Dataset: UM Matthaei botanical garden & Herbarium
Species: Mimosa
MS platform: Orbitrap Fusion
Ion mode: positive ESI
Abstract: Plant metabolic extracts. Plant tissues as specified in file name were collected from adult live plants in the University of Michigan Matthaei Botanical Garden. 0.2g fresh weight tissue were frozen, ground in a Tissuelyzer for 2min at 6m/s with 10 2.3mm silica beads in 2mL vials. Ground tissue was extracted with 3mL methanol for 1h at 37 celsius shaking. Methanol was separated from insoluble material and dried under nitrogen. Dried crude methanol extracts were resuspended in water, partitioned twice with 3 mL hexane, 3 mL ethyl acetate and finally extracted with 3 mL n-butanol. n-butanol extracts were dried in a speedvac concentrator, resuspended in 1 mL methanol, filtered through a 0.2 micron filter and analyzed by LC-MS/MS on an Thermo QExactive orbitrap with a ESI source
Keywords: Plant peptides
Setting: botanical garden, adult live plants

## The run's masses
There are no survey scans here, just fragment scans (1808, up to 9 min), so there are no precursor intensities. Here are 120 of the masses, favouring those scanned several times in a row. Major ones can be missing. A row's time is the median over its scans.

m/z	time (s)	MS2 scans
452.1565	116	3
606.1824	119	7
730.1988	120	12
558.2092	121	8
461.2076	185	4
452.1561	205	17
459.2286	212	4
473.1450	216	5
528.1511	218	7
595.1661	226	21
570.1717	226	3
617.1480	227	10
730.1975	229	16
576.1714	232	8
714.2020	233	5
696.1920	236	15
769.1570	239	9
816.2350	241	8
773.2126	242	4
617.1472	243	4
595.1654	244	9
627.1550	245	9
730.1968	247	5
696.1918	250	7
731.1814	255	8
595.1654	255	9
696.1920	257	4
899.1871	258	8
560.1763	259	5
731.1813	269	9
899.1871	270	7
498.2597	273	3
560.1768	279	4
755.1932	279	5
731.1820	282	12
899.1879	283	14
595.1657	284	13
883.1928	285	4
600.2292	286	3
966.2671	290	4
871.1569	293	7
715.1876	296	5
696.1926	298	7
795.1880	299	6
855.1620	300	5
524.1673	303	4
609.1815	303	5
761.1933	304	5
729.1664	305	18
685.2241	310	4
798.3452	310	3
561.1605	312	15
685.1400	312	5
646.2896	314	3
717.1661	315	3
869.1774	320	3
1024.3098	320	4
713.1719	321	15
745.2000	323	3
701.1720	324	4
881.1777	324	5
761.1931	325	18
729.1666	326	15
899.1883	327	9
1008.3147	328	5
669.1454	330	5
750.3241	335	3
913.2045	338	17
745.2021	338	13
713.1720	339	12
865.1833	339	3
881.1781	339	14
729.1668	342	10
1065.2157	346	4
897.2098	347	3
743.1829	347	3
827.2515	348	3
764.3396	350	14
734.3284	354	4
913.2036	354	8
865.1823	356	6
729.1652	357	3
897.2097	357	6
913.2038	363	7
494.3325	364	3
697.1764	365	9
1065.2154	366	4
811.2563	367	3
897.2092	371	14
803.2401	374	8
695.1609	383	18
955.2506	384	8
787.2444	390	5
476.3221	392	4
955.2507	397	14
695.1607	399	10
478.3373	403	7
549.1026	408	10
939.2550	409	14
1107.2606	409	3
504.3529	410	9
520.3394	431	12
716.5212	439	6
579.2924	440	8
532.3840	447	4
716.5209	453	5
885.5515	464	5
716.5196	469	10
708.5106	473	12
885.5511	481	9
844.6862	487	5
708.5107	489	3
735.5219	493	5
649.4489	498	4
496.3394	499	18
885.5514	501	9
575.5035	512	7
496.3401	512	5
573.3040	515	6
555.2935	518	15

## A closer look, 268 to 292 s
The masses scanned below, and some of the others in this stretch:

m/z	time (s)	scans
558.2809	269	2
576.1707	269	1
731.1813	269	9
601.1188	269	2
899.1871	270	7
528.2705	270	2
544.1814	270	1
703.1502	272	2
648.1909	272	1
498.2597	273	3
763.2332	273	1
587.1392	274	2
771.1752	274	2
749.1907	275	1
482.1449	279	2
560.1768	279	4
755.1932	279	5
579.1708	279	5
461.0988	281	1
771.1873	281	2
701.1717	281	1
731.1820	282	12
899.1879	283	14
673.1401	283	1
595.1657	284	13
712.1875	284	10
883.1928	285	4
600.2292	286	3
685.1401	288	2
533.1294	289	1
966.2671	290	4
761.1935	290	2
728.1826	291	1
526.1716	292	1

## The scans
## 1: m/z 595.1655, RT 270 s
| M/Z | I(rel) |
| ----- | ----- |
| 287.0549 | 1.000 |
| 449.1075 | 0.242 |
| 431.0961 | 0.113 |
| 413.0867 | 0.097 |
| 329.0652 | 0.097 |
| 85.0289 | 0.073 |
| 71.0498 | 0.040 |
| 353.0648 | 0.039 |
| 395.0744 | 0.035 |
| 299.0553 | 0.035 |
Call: Ion formula C27H31O15+; adduct and structure open.
Peak formulas, by exact mass: 71.0498 C4H7O+; 85.0289 C4H5O2+; 287.0549 C15H11O6+; 413.0867 C21H17O9+ (C6H14O6 lost); 449.1075 C21H21O11+ (C6H10O4 lost)

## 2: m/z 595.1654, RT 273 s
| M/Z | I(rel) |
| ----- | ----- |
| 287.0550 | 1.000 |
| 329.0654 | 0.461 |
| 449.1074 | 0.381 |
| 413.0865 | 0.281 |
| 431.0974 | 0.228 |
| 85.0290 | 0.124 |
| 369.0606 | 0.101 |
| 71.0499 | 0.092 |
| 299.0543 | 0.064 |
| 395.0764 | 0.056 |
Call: Ion formula C27H31O15+; adduct and structure open. Likely class: Flavonoids.
Peak formulas, by exact mass: 71.0499 C4H7O+; 85.0290 C4H5O2+; 287.0550 C15H11O6+; 329.0654 C17H13O7+; 369.0606 C19H13O8+; 413.0865 C21H17O9+ (C6H14O6 lost); 431.0974 C21H19O10+ (C6H12O5 lost)

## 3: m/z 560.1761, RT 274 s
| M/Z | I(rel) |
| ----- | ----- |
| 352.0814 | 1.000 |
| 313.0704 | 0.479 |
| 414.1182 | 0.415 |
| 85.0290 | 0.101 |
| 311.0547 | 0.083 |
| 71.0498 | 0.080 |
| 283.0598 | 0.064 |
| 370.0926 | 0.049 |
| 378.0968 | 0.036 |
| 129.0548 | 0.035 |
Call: Likely formula C27H29NO12 ([M+H]+, ion C27H30NO12+). Likely class: Flavonoids.
Peak formulas, by exact mass: 71.0498 C4H7O+; 85.0290 C4H5O2+; 311.0547 C17H11O6+; 313.0704 C17H13O6+; 352.0814 C19H14NO6+; 370.0926 C19H16NO7+ (C8H14O5 lost); 414.1182 C21H20NO8+ (C6H10O4 lost)

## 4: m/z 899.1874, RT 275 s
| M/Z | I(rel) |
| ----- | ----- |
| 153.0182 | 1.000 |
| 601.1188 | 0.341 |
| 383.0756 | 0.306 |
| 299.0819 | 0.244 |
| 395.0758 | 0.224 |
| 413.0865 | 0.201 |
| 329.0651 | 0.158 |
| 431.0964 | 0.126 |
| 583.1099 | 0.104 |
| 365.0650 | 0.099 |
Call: Likely formula C41H38O23 ([M+H]+, ion C41H39O23+).
Peak formulas, by exact mass: 395.0758 C21H15O8+; 413.0865 C21H17O9+; 583.1099 C28H23O14+; 601.1188 C28H25O15+

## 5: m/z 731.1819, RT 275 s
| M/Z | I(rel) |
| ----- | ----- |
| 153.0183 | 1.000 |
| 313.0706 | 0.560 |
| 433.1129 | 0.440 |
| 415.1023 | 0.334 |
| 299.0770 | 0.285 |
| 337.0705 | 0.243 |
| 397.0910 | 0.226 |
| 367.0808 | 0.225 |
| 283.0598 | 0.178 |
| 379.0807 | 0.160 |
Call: Likely formula C34H34O18 ([M+H]+, ion C34H35O18+).
Peak formulas, by exact mass: 299.0770 C13H15O8+; 313.0706 C17H13O6+; 337.0705 C19H13O6+; 415.1023 C21H19O9+; 433.1129 C21H21O10+

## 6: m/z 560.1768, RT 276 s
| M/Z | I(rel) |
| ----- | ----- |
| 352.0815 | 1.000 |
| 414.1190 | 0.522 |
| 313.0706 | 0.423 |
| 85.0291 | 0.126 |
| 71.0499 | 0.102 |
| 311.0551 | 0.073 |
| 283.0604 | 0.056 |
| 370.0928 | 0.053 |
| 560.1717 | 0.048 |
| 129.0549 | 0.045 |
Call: Likely formula C27H29NO12 ([M+H]+, ion C27H30NO12+).
Peak formulas, by exact mass: 71.0499 C4H7O+; 85.0291 C4H5O2+; 129.0549 C6H9O3+; 283.0604 C16H11O5+; 311.0551 C17H11O6+; 313.0706 C17H13O6+; 352.0815 C19H14NO6+; 370.0928 C19H16NO7+ (C8H14O5 lost); 414.1190 C21H20NO8+ (C6H10O4 lost); 560.1717 C27H30NO12+ precursor

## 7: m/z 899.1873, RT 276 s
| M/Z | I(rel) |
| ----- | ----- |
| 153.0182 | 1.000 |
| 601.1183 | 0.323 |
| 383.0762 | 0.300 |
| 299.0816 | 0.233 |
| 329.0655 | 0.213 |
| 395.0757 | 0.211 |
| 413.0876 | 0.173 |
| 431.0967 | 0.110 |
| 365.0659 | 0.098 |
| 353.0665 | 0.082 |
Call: Likely formula C41H38O23 ([M+H]+, ion C41H39O23+).
Peak formulas, by exact mass: 329.0655 C17H13O7+; 353.0665 C19H13O7+; 365.0659 C20H13O7+; 383.0762 C20H15O8+; 413.0876 C21H17O9+; 601.1183 C28H25O15+

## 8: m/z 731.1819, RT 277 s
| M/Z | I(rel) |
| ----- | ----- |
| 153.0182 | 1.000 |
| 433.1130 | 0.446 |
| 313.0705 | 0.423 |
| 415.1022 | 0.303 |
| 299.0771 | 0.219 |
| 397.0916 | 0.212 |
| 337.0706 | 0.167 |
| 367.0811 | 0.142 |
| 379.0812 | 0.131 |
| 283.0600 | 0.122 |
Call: Likely formula C34H34O18 ([M+H]+, ion C34H35O18+). Likely class: Flavonoids.
Peak formulas, by exact mass: 283.0600 C16H11O5+; 299.0771 C13H15O8+; 313.0705 C17H13O6+; 337.0706 C19H13O6+; 367.0811 C20H15O7+; 379.0812 C21H15O7+; 397.0916 C21H17O8+; 415.1022 C21H19O9+; 433.1130 C21H21O10+

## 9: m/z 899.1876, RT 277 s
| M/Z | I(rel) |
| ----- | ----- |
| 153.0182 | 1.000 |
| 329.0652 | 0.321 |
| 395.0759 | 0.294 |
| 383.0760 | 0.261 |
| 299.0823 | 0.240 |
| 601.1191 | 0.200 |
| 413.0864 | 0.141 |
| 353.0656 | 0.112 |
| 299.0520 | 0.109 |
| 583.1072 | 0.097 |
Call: Likely formula C41H38O23 ([M+H]+, ion C41H39O23+).
Peak formulas, by exact mass: 353.0656 C19H13O7+; 383.0760 C20H15O8+; 395.0759 C21H15O8+; 413.0864 C21H17O9+; 601.1191 C28H25O15+

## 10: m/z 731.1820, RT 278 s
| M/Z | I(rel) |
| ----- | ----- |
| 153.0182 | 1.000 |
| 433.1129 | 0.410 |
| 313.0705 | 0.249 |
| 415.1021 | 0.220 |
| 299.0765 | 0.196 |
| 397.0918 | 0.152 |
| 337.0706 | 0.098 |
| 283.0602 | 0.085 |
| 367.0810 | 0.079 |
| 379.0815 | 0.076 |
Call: Likely formula C34H34O18 ([M+H]+, ion C34H35O18+). Likely class: Flavonoids.
Peak formulas, by exact mass: 283.0602 C16H11O5+; 299.0765 C13H15O8+; 313.0705 C17H13O6+; 337.0706 C19H13O6+; 367.0810 C20H15O7+; 379.0815 C21H15O7+; 397.0918 C21H17O8+; 415.1021 C21H19O9+; 433.1129 C21H21O10+

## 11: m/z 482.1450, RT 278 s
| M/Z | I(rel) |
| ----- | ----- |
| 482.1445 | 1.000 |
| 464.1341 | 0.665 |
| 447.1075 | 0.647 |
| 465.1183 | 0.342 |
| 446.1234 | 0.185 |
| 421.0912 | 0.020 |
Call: Likely iron adduct ion: FeC18H34O11+.

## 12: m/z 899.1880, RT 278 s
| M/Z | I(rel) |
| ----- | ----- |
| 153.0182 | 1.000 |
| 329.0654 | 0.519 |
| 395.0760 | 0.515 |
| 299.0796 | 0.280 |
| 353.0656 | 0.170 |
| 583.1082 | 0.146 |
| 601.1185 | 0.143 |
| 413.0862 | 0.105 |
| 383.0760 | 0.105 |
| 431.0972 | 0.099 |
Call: Likely formula C41H38O23 ([M+H]+, ion C41H39O23+).
Peak formulas, by exact mass: 329.0654 C17H13O7+; 353.0656 C19H13O7+; 383.0760 C20H15O8+; 395.0760 C21H15O8+; 431.0972 C21H19O10+; 583.1082 C28H23O14+; 601.1185 C28H25O15+

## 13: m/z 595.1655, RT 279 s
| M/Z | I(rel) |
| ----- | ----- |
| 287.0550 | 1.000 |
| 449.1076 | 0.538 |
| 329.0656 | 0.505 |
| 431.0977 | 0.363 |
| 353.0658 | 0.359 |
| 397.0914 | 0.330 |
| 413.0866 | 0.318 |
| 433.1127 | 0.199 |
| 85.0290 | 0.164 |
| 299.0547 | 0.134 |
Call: Ion formula C27H31O15+; adduct and structure open.
Peak formulas, by exact mass: 85.0290 C4H5O2+; 287.0550 C15H11O6+; 329.0656 C17H13O7+; 353.0658 C19H13O7+; 413.0866 C21H17O9+ (C6H14O6 lost); 431.0977 C21H19O10+ (C6H12O5 lost); 433.1127 C21H21O10+ (C6H10O5 lost); 449.1076 C21H21O11+ (C6H10O4 lost)

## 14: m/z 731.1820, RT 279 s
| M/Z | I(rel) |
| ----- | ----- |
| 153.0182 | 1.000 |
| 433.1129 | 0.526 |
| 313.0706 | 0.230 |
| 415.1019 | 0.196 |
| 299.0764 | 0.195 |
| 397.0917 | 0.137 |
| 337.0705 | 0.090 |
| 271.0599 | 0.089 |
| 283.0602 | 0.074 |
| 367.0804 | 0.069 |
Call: Likely formula C34H34O18 ([M+H]+, ion C34H35O18+).
Peak formulas, by exact mass: 271.0599 C15H11O5+; 283.0602 C16H11O5+; 299.0764 C13H15O8+; 313.0706 C17H13O6+; 337.0705 C19H13O6+; 397.0917 C21H17O8+; 433.1129 C21H21O10+

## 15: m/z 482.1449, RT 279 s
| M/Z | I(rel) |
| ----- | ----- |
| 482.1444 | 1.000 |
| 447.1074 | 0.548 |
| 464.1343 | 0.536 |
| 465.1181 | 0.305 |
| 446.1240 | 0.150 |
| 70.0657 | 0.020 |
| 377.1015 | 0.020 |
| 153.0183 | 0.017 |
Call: Likely iron adduct ion: FeC18H34O11+.

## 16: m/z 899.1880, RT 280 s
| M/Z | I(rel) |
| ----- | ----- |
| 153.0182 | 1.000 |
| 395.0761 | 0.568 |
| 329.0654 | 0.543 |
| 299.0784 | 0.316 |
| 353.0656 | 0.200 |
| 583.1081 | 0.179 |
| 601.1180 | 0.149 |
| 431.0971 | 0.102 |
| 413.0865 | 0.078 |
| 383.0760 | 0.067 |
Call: Likely formula C41H38O23 ([M+H]+, ion C41H39O23+).
Peak formulas, by exact mass: 299.0784 C13H15O8+; 329.0654 C17H13O7+; 353.0656 C19H13O7+; 383.0760 C20H15O8+; 395.0761 C21H15O8+; 413.0865 C21H17O9+; 431.0971 C21H19O10+; 583.1081 C28H23O14+

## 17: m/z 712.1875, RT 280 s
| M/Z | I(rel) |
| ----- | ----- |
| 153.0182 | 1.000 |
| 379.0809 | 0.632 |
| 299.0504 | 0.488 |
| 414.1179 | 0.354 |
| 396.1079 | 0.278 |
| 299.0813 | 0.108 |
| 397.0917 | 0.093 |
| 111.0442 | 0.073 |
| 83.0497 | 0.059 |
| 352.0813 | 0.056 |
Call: Small ions: 111.0442 C6H7O2+, 83.0497 C5H7O+. No confident formula. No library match.

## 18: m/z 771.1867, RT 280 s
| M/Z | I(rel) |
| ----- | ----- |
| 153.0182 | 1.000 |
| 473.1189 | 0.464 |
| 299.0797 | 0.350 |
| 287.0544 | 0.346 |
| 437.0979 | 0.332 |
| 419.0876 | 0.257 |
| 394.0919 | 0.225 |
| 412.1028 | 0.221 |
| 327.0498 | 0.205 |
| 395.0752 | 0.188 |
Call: No confident formula. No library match.

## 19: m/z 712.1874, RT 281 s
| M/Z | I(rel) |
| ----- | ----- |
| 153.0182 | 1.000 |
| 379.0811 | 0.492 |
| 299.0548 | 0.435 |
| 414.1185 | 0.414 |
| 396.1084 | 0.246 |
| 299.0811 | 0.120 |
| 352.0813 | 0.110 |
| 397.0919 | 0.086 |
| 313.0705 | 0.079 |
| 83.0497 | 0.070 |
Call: Tentative formulas, best first: C34H34NO16+, score 0.59. If C34H34NO16+: fragment formulas: 414.1185 C21H20NO8+, 397.0919 C21H17O8+, 396.1084 C21H18NO7+, 379.0811 C21H15O7+, 352.0813 C19H14NO6+, 313.0705 C17H13O6+, 299.0548 C16H11O6+, 83.0497 C5H7O+. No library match.

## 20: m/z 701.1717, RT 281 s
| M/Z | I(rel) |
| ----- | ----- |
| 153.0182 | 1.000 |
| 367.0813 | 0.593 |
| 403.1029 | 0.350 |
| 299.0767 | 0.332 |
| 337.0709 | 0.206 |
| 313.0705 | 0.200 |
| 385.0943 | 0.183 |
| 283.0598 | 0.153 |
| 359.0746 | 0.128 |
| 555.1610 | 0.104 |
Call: Tentative composition C33H33O17+.
Peak formulas, by exact mass: 299.0767 C13H15O8+; 313.0705 C17H13O6+; 337.0709 C19H13O6+; 367.0813 C20H15O7+; 385.0943 C20H17O8+; 403.1029 C20H19O9+

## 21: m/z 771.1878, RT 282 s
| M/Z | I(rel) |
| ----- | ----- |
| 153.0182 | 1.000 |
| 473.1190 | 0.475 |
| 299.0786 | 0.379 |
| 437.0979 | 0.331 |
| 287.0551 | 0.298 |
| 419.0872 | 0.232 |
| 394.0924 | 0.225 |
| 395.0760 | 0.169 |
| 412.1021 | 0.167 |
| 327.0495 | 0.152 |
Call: No confident formula. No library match.

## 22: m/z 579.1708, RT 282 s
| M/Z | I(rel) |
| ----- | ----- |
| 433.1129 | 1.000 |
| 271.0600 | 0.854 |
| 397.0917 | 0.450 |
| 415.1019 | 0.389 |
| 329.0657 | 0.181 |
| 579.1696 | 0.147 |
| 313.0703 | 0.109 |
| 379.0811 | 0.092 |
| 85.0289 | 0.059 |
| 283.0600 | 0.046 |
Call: Likely formula C27H30O14 ([M+H]+, ion C27H31O14+).
Structure candidates for C27H30O14 [M+H]+, most likely first: Vitexin-2''-O-rhamnoside, CC1OC(OC2C(c3c(O)cc(O)c4c(=O)cc(-c5ccc(O)cc5)oc34)OC(CO)C(O)C2O)C(O)C(O)C1O (15%); other (85%)
Peak formulas, by exact mass: 85.0289 C4H5O2+; 271.0600 C15H11O5+; 283.0600 C16H11O5+; 329.0657 C17H13O7+; 397.0917 C21H17O8+ (C6H14O6 lost); 433.1129 C21H21O10+ (C6H10O4 lost); 579.1696 C27H31O14+ precursor

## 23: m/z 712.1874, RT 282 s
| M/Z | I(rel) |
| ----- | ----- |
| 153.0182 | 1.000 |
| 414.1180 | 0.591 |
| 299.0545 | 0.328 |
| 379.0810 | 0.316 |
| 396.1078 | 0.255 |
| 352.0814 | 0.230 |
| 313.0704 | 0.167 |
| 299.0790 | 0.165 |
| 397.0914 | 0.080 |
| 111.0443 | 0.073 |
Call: Small ions: 111.0443 C6H7O2+. No confident formula. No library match.

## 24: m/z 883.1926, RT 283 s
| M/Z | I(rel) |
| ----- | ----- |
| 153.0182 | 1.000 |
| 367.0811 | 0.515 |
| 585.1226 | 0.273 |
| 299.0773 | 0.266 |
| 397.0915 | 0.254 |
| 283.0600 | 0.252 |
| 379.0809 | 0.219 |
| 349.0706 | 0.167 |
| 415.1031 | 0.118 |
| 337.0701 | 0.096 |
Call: No confident formula. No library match.

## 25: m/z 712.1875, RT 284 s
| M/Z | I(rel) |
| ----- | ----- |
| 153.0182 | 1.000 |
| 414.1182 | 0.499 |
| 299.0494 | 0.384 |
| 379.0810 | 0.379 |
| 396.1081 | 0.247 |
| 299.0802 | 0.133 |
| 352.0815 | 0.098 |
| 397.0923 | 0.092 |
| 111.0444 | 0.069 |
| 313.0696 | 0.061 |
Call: Small ions: 111.0444 C6H7O2+. No confident formula. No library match.

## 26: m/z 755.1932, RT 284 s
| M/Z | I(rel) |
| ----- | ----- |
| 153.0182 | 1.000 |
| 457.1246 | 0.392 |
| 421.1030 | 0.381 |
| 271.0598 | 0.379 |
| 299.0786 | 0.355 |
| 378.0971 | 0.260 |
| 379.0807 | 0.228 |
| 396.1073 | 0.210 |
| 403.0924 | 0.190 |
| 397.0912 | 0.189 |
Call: Tentative composition C35H35N2O17+.
Peak formulas, by exact mass: 299.0786 C16H13NO5+•; 378.0971 C21H16NO6+; 396.1073 C18H20O10+•; 403.0924 C22H15N2O6+; 421.1030 C22H17N2O7+; 457.1246 C22H21N2O9+

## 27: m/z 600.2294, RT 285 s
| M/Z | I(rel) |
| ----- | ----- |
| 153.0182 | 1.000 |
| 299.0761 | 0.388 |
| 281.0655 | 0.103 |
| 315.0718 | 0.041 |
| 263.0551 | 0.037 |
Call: Likely formula C27H34O14 ([M+NH4]+, ion C27H38NO14+).
Peak formulas, by exact mass: 281.0655 C13H13O7+; 299.0761 C13H15O8+; 315.0718 C13H15O9+

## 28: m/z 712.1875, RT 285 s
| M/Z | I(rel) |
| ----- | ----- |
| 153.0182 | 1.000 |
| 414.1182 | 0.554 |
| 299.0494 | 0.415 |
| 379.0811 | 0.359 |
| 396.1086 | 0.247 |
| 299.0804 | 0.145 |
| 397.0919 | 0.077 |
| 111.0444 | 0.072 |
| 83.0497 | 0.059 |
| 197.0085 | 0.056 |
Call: Small ions: 111.0444 C6H7O2+, 83.0497 C5H7O+. No confident formula. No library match.

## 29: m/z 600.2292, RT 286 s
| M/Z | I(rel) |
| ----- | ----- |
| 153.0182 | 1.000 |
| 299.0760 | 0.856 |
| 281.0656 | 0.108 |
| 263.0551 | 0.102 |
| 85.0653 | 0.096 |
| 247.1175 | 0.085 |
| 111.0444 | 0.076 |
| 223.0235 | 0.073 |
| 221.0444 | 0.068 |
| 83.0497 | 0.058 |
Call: Likely formula C27H34O14 ([M+NH4]+, ion C27H38NO14+). Likely class: Benzene and substituted derivatives.
Peak formulas, by exact mass: 83.0497 C5H7O+; 85.0653 C5H9O+; 111.0444 C6H7O2+; 221.0444 C11H9O5+; 247.1175 C11H19O6+; 263.0551 C13H11O6+; 281.0656 C13H13O7+; 299.0760 C13H15O8+

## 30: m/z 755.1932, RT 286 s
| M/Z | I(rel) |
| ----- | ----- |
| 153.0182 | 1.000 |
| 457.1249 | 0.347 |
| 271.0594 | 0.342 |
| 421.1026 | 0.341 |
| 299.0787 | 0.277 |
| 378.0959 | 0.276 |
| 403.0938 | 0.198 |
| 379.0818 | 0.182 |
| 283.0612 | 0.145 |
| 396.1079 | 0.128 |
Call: Tentative composition C35H35N2O17+.
Peak formulas, by exact mass: 283.0612 C16H11O5+; 299.0787 C16H13NO5+•; 378.0959 C18H18O9+•; 379.0818 C21H15O7+; 396.1079 C21H18NO7+; 403.0938 C22H15N2O6+; 421.1026 C19H19NO10+•; 457.1249 C22H21N2O9+

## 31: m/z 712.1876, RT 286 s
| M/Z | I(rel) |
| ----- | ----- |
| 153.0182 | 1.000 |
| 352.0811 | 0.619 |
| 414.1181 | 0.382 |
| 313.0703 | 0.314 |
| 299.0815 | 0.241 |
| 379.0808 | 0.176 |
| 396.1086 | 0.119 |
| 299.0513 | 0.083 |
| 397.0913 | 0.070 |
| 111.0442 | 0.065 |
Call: Small ions: 111.0442 C6H7O2+. No confident formula. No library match.

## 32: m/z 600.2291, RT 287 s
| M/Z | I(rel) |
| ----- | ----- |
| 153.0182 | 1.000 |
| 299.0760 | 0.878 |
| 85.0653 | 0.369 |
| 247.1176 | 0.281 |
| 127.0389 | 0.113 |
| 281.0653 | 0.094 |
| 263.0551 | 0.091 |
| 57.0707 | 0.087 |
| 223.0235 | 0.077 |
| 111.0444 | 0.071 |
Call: Likely formula C27H34O14 ([M+NH4]+, ion C27H38NO14+).
Peak formulas, by exact mass: 57.0707 C4H9+; 85.0653 C5H9O+; 111.0444 C6H7O2+; 127.0389 C6H7O3+; 247.1176 C11H19O6+; 263.0551 C13H11O6+; 299.0760 C13H15O8+

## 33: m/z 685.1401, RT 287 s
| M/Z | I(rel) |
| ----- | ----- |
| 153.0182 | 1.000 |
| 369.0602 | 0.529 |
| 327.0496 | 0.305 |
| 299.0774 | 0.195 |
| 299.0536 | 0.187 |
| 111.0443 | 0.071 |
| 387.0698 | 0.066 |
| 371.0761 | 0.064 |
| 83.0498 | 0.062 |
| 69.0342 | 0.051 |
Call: Tentative composition C32H29O17+.
Peak formulas, by exact mass: 69.0342 C4H5O+; 83.0498 C5H7O+; 111.0443 C6H7O2+; 299.0774 C13H15O8+; 369.0602 C19H13O8+; 371.0761 C19H15O8+

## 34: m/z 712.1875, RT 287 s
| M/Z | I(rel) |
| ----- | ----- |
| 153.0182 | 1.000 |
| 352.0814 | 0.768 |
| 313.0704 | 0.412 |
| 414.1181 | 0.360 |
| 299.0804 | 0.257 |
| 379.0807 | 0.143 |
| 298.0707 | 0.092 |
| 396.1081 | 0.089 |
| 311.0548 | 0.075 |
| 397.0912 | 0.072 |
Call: No confident formula. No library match.

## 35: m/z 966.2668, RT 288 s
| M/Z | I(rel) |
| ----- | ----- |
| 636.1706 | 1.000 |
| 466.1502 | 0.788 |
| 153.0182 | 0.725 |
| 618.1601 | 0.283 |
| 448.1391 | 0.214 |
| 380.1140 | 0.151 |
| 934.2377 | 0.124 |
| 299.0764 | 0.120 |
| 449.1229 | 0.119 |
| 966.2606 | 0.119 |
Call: Tentative composition C46H48NO22+. Another ion of the same compound would help confirm this.
Peak formulas, by exact mass: 299.0764 C13H15O8+; 380.1140 C21H18NO6+; 448.1391 C25H22NO7+; 449.1229 C25H21O8+; 466.1502 C25H24NO8+; 636.1706 C29H32O16+•; 966.2606 C46H48NO22+ precursor

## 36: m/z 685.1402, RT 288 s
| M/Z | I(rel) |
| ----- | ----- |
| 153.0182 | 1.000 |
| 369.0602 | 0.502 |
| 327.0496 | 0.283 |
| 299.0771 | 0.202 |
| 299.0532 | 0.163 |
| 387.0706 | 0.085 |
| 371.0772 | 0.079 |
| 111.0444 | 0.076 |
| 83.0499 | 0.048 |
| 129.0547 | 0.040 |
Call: Tentative composition C32H29O17+.
Peak formulas, by exact mass: 83.0499 C5H7O+; 111.0444 C6H7O2+; 129.0547 C6H9O3+; 299.0771 C13H15O8+; 369.0602 C19H13O8+; 371.0772 C19H15O8+

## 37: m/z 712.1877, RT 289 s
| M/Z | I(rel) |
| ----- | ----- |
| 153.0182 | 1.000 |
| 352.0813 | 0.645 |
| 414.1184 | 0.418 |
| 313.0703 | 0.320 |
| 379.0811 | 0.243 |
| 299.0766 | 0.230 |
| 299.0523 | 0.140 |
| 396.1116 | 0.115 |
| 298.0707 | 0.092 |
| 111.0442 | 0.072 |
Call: Small ions: 111.0442 C6H7O2+. No confident formula. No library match.

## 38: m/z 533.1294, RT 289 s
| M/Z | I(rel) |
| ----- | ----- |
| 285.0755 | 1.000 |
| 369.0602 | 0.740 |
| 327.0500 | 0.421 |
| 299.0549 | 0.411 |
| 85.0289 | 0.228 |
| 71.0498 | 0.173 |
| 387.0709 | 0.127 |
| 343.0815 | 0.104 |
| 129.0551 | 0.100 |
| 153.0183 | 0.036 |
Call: Tentative composition C25H25O13+.
Peak formulas, by exact mass: 71.0498 C4H7O+; 85.0289 C4H5O2+; 129.0551 C6H9O3+; 299.0549 C16H11O6+; 327.0500 C17H11O7+; 343.0815 C18H15O7+ (C7H10O6 lost); 369.0602 C19H13O8+ (C6H12O5 lost); 387.0709 C19H15O9+ (C6H10O4 lost)

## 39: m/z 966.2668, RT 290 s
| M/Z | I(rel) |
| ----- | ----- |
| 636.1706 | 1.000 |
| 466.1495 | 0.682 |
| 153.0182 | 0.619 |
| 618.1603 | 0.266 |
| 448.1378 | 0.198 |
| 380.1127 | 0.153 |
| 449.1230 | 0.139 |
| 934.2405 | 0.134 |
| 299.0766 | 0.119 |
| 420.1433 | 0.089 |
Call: Tentative composition C46H48NO22+. Another ion of the same compound would help confirm this.
Peak formulas, by exact mass: 299.0766 C13H15O8+; 380.1127 C21H18NO6+; 448.1378 C22H24O10+•; 449.1230 C25H21O8+; 466.1495 C25H24NO8+; 636.1706 C29H32O16+•; 934.2405 C45H44NO21+ (CH4O lost)

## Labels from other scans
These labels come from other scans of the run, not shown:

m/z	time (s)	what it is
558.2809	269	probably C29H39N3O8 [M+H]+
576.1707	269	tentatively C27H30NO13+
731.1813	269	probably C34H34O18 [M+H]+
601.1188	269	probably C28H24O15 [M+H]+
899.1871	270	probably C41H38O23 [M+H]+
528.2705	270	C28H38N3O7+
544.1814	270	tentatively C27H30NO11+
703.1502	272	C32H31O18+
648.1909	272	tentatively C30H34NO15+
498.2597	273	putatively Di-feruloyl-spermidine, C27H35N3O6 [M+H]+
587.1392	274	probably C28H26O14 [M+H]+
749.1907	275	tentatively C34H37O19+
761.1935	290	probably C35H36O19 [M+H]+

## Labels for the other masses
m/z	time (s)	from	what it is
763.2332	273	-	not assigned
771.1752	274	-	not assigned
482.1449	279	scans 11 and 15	probably an iron adduct ion
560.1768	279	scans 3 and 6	probably C27H29NO12 [M+H]+
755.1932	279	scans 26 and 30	tentatively C35H35N2O17+
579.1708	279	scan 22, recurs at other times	probably C27H30O14 [M+H]+ (perhaps background, or a peak's tail)
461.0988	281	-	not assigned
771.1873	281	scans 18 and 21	not assigned
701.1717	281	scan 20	tentatively C33H33O17+
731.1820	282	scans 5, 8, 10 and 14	probably C34H34O18 [M+H]+
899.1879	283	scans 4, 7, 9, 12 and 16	probably C41H38O23 [M+H]+
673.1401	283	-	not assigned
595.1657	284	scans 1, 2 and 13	C27H31O15+
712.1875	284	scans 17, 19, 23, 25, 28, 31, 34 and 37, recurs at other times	not assigned (perhaps background, or a peak's tail)
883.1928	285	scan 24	not assigned
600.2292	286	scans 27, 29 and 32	probably C27H34O14 [M+NH4]+
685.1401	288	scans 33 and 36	tentatively C32H29O17+
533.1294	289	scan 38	tentatively C25H25O13+
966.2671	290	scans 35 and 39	tentatively C46H48NO22+
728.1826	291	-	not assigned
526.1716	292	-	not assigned